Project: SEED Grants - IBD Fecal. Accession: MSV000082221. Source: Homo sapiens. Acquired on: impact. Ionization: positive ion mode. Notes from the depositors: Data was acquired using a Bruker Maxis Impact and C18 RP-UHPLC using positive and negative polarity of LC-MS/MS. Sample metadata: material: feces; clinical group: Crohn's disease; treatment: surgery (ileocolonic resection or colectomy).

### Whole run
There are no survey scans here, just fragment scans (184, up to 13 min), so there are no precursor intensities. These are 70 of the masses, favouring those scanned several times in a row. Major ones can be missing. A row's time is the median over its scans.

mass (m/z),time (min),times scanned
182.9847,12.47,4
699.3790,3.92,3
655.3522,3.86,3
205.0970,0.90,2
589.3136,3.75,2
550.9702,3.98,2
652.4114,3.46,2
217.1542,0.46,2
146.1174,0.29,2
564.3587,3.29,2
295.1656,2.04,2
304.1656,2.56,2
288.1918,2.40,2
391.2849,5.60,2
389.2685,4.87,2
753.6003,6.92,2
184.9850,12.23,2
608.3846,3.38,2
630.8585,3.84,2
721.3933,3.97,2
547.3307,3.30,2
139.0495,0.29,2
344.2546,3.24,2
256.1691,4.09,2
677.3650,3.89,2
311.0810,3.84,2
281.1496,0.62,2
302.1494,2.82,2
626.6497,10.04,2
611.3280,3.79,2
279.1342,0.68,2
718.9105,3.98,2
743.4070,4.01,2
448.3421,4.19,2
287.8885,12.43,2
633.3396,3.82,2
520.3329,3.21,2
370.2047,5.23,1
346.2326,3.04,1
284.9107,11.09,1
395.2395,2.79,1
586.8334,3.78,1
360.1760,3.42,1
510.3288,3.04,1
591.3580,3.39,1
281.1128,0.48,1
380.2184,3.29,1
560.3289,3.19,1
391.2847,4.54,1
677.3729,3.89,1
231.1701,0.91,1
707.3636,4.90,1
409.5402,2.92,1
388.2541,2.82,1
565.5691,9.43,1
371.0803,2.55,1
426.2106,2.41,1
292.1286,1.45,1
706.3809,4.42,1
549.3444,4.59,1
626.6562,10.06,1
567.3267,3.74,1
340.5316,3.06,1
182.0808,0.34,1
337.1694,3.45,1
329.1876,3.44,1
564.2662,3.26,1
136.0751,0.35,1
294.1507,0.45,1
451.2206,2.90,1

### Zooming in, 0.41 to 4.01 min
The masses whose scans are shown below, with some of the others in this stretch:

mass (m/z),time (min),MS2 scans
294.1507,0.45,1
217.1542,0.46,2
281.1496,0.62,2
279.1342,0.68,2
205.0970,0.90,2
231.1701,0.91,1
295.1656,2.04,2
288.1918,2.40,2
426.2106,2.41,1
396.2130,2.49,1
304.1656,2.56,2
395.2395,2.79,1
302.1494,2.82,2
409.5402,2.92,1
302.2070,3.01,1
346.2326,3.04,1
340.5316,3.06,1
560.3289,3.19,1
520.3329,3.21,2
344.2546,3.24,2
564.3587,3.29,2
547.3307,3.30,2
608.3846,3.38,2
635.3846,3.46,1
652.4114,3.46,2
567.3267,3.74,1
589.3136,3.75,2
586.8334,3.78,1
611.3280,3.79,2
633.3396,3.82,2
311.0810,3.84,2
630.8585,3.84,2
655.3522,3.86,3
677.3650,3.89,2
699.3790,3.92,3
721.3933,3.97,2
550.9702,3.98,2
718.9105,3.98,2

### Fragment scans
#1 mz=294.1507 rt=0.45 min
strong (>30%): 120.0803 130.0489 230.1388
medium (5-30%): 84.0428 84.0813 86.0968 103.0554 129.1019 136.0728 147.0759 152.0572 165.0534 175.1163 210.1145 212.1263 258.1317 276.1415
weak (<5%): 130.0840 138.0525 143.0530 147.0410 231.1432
By mass alone: 120.0803 C8H10N+, 86.0968 C5H12N+, 84.0813 C5H10N+.

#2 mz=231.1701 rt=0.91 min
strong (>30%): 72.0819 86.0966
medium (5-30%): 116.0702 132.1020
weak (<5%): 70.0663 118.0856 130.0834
[M+H]+ of C11H22N2O3; a weak lead is H-Ile-Val-OH, CCC(C)C(N)C(=O)NC(C(=O)O)C(C)C or something close to it. (p = 0.51). Likely class: Carboxylic acids and derivatives.
Peak assignments:
- 86.0966 C5H12N+
- 116.0702 C5H10NO2+
- 118.0856 C5H12NO2+
- 132.1020 C6H14NO2+

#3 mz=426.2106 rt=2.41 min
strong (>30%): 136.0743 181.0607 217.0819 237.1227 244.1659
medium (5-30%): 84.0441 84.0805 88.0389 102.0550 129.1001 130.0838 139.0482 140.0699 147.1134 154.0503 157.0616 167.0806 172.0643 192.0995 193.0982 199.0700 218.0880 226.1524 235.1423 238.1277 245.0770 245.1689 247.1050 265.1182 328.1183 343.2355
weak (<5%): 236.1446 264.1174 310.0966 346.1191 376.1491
By mass alone: 102.0550 C4H8NO2+, 88.0389 C3H6NO2+, 84.0805 C5H10N+, 84.0441 C4H6NO+.

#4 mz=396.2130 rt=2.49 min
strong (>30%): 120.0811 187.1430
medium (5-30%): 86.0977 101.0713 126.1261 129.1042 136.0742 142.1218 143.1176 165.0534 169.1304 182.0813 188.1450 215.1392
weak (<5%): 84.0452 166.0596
C19H30N3O6+; most likely C19H29N3O6 as [M+H]+. No structure assigned. (p = 0.99). Likely class: Polypeptides.
Peak assignments:
- 101.0713 C4H9N2O+
- 120.0811 C8H10N+
- 142.1218 C8H16NO+
- 143.1176 C7H15N2O+
- 165.0534 C9H9O3+
- 166.0596 C7H8N3O2+
- 182.0813 C9H12NO3+
- 187.1430 C9H19N2O2+
- 215.1392 C10H19N2O3+
Structure candidates for C19H29N3O6 [M+H]+, most likely first:
- 0.08 Thr-Ile-Tyr, CCC(C)C(NC(=O)C(N)C(C)O)C(=O)NC(Cc1ccc(O)cc1)C(=O)O
- 0.07 Thr-Leu-Tyr, CC(C)CC(NC(=O)C(N)C(C)O)C(=O)NC(Cc1ccc(O)cc1)C(=O)O
- 0.85 other

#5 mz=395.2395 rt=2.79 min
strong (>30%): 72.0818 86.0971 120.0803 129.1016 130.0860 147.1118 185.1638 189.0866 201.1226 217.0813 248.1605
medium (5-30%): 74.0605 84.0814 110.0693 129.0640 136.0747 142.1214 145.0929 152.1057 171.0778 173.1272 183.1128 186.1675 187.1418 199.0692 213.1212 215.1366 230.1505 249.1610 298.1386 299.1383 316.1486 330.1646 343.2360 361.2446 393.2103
By mass alone: 147.1118 C6H15N2O2+, 130.0860 C6H12NO2+, 120.0803 C8H10N+, 74.0605 C3H8NO+.

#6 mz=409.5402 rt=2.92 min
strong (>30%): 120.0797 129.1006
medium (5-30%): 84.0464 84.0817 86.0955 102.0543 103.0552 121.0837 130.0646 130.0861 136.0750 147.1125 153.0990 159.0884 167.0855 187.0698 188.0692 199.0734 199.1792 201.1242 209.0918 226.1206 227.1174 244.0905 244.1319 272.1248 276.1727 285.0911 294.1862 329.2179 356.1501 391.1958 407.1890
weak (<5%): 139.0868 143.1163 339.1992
By mass alone: 147.1125 C6H15N2O2+, 130.0861 C6H12NO2+, 130.0646 C9H8N+, 120.0797 C8H10N+, 102.0543 C4H8NO2+, 86.0955 C5H12N+.

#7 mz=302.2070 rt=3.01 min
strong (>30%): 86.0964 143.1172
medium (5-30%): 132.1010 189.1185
C14H28N3O4+; most likely C14H27N3O4 as [M+H]+. No structure assigned. (p = 0.84). Likely class: Carboxylic acids and derivatives.
Peak assignments:
- 86.0964 C5H12N+
- 132.1010 C6H14NO2+
- 143.1172 C7H15N2O+
Structure candidates for C14H27N3O4 [M+H]+, most likely first:
- 0.22 CC(C)CC(N)C(=O)NCC(=O)NC(CC(C)C)C(=O)O
- 0.11 Gly-Ile-Ile, CCC(C)C(NC(=O)C(NC(=O)CN)C(C)CC)C(=O)O
- 0.08 Gly-Leu-Ile, CCC(C)C(NC(=O)C(CC(C)C)NC(=O)CN)C(=O)O
- 0.06 Ala-Val-Ile, CCC(C)C(NC(=O)C(NC(=O)C(C)N)C(C)C)C(=O)O
- 0.05 Gly-Ile-Leu, CCC(C)C(NC(=O)CN)C(=O)NC(CC(C)C)C(=O)O
- 0.48 other

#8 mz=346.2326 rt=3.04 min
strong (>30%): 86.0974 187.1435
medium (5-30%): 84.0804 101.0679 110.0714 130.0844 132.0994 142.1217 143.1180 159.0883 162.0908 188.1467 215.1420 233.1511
C16H32N3O5+; most likely C16H31N3O5 as [M+H]+. No structure assigned. (p = 0.97). Likely class: Polypeptides.
Peak assignments:
- 84.0804 C5H10N+
- 110.0714 C5H8N3+
- 142.1217 C8H16NO+
- 143.1180 C7H15N2O+
- 162.0908 C10H12NO+
- 187.1435 C9H19N2O2+
- 215.1420 C15H19O+
Structure candidates for C16H31N3O5 [M+H]+, most likely first:
- 0.10 Thr-Ile-Leu, CCC(C)C(NC(=O)C(N)C(C)O)C(=O)NC(CC(C)C)C(=O)O
- 0.08 Thr-Ile-Ile, CCC(C)C(NC(=O)C(NC(=O)C(N)C(C)O)C(C)CC)C(=O)O
- 0.05 Thr-Leu-Ile, CCC(C)C(NC(=O)C(CC(C)C)NC(=O)C(N)C(C)O)C(=O)O
- 0.04 Thr-Leu-Leu, CC(C)CC(NC(=O)C(CC(C)C)NC(=O)C(N)C(C)O)C(=O)O
- 0.73 other

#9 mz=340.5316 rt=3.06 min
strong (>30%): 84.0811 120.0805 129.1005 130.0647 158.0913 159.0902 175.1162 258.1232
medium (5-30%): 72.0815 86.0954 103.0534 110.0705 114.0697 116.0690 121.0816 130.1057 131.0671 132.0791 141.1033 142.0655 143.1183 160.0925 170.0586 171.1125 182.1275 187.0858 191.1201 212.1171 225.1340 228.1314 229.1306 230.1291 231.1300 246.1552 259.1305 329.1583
By mass alone: 130.0647 C9H8N+, 120.0805 C8H10N+, 110.0705 C5H8N3+, 103.0534 C8H7+, 86.0954 C5H12N+, 84.0811 C5H10N+.

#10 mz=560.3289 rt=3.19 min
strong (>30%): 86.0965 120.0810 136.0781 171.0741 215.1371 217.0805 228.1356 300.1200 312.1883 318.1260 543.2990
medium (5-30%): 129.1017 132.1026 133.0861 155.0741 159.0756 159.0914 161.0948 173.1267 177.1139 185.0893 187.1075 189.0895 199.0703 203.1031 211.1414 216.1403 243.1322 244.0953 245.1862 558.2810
Tentative formulas, best first: C25H46N5O9+ 0.25. Losses from the precursor: NH3 to 543.2990. By mass alone: 159.0914 C10H11N2+, 159.0756 C6H11N2O3+, 133.0861 C6H13O3+, 129.1017 C6H13N2O+, 120.0810 C8H10N+, 86.0965 C5H12N+.

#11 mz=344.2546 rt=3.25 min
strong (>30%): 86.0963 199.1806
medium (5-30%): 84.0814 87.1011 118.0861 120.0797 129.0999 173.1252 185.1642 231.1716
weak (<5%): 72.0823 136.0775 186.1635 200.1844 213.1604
[M+H]+ of C17H33N3O4; a weak lead is Val-Leu-Ile, CCC(C)C(NC(=O)C(CC(C)C)NC(=O)C(N)C(C)C)C(=O)O or something close to it. (p = 0.50). Likely class: Polypeptides.
Peak assignments:
- 84.0814 C5H10N+
- 86.0963 C5H12N+
- 118.0861 C5H12NO2+
- 120.0797 C8H10N+
- 185.1642 C10H21N2O+
- 199.1806 C11H23N2O+
- 231.1716 C14H21N3+•

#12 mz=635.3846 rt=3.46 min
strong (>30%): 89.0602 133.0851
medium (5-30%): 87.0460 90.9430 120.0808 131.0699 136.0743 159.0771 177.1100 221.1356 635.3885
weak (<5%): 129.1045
Tentatively HO-PEG14-OH, OCCOCCOCCOCCOCCOCCOCCOCCOCCOCCOCCOCCOCCOCCO (C28H58O15, [M+H]+). This ion alone may not settle the call. (p = 0.51).
Peak assignments:
- 89.0602 C4H9O2+
- 131.0699 C6H11O3+
- 133.0851 C6H13O3+
- 635.3885 C28H59O15+ (precursor)

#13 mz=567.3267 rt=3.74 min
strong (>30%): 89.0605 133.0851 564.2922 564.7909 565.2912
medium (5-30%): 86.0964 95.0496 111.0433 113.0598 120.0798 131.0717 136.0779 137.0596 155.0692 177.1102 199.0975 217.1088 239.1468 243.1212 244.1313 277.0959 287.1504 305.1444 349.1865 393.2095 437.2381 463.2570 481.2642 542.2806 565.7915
By mass alone: 120.0798 C8H10N+, 113.0598 C6H9O2+, 95.0496 C6H7O+, 86.0964 C5H12N+.

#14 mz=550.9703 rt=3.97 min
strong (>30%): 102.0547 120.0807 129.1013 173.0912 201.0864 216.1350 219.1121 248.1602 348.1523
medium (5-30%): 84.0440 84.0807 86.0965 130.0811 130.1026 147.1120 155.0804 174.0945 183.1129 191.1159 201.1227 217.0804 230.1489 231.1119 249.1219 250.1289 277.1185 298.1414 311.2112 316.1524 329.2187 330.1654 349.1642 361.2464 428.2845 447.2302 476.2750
By mass alone: 173.0912 C7H13N2O3+, 147.1120 C6H15N2O2+, 120.0807 C8H10N+, 102.0547 C4H8NO2+, 86.0965 C5H12N+, 84.0807 C5H10N+, 84.0440 C4H6NO+.

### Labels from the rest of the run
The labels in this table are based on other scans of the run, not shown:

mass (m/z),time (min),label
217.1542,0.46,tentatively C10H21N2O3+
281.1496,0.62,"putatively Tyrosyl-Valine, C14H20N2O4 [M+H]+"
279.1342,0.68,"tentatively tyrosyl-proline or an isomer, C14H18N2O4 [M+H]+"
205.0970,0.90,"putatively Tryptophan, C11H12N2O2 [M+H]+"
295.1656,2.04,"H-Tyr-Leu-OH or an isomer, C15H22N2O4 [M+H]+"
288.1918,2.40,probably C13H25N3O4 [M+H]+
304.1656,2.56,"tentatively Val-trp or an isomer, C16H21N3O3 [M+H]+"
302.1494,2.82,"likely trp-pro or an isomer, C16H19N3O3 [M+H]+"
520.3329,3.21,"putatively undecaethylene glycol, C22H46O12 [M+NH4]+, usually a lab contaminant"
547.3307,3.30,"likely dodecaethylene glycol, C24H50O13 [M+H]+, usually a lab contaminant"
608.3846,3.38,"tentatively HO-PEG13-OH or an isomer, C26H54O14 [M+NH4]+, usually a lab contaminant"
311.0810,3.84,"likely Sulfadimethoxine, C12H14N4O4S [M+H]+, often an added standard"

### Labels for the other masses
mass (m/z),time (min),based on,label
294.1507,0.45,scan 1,unknown
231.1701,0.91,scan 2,"tentatively H-Ile-Val-OH or an isomer, C11H22N2O3 [M+H]+"
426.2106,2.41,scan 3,unknown
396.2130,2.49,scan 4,probably C19H29N3O6 [M+H]+
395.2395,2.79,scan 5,unknown
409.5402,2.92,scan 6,unknown
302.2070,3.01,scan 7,probably C14H27N3O4 [M+H]+
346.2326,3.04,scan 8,probably C16H31N3O5 [M+H]+
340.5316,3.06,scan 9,unknown
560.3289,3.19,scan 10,unknown
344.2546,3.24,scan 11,"tentatively Val-Leu-Ile or an isomer, C17H33N3O4 [M+H]+"
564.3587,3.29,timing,"probably [M+NH4]+ of the molecule that gives 547.3307 (likely dodecaethylene glycol), usually a lab contaminant"
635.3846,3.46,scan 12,"tentatively HO-PEG14-OH, C28H58O15 [M+H]+, usually a lab contaminant"
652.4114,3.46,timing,"probably [M+NH4]+ of the molecule that gives 635.3846 (tentatively HO-PEG14-OH), usually a lab contaminant"
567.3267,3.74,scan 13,unknown
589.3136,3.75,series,"probably an ethoxylated polymer, in a series with steps of C2H4O"
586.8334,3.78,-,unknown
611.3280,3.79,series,"probably an ethoxylated polymer, in a series with steps of C2H4O"
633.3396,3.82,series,"probably an ethoxylated polymer, in a series with steps of C2H4O"
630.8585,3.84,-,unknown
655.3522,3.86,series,"probably an ethoxylated polymer, in a series with steps of C2H4O"
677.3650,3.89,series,"probably an ethoxylated polymer, in a series with steps of C2H4O"
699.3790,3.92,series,"probably an ethoxylated polymer, in a series with steps of C2H4O"
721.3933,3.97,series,"probably an ethoxylated polymer, in a series with steps of C2H4O"
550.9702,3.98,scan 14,unknown
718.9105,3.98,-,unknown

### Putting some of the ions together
- At 3.30 min, 2 masses probably come from one molecule, likely dodecaethylene glycol (C24H50O13), usually a lab contaminant: 547.3307 [M+H]+ and 564.3587 [M+NH4]+.
- At 3.46 min, 2 masses probably come from one molecule, tentatively HO-PEG14-OH (C28H58O15), usually a lab contaminant: 635.3846 [M+H]+ and 652.4114 [M+NH4]+.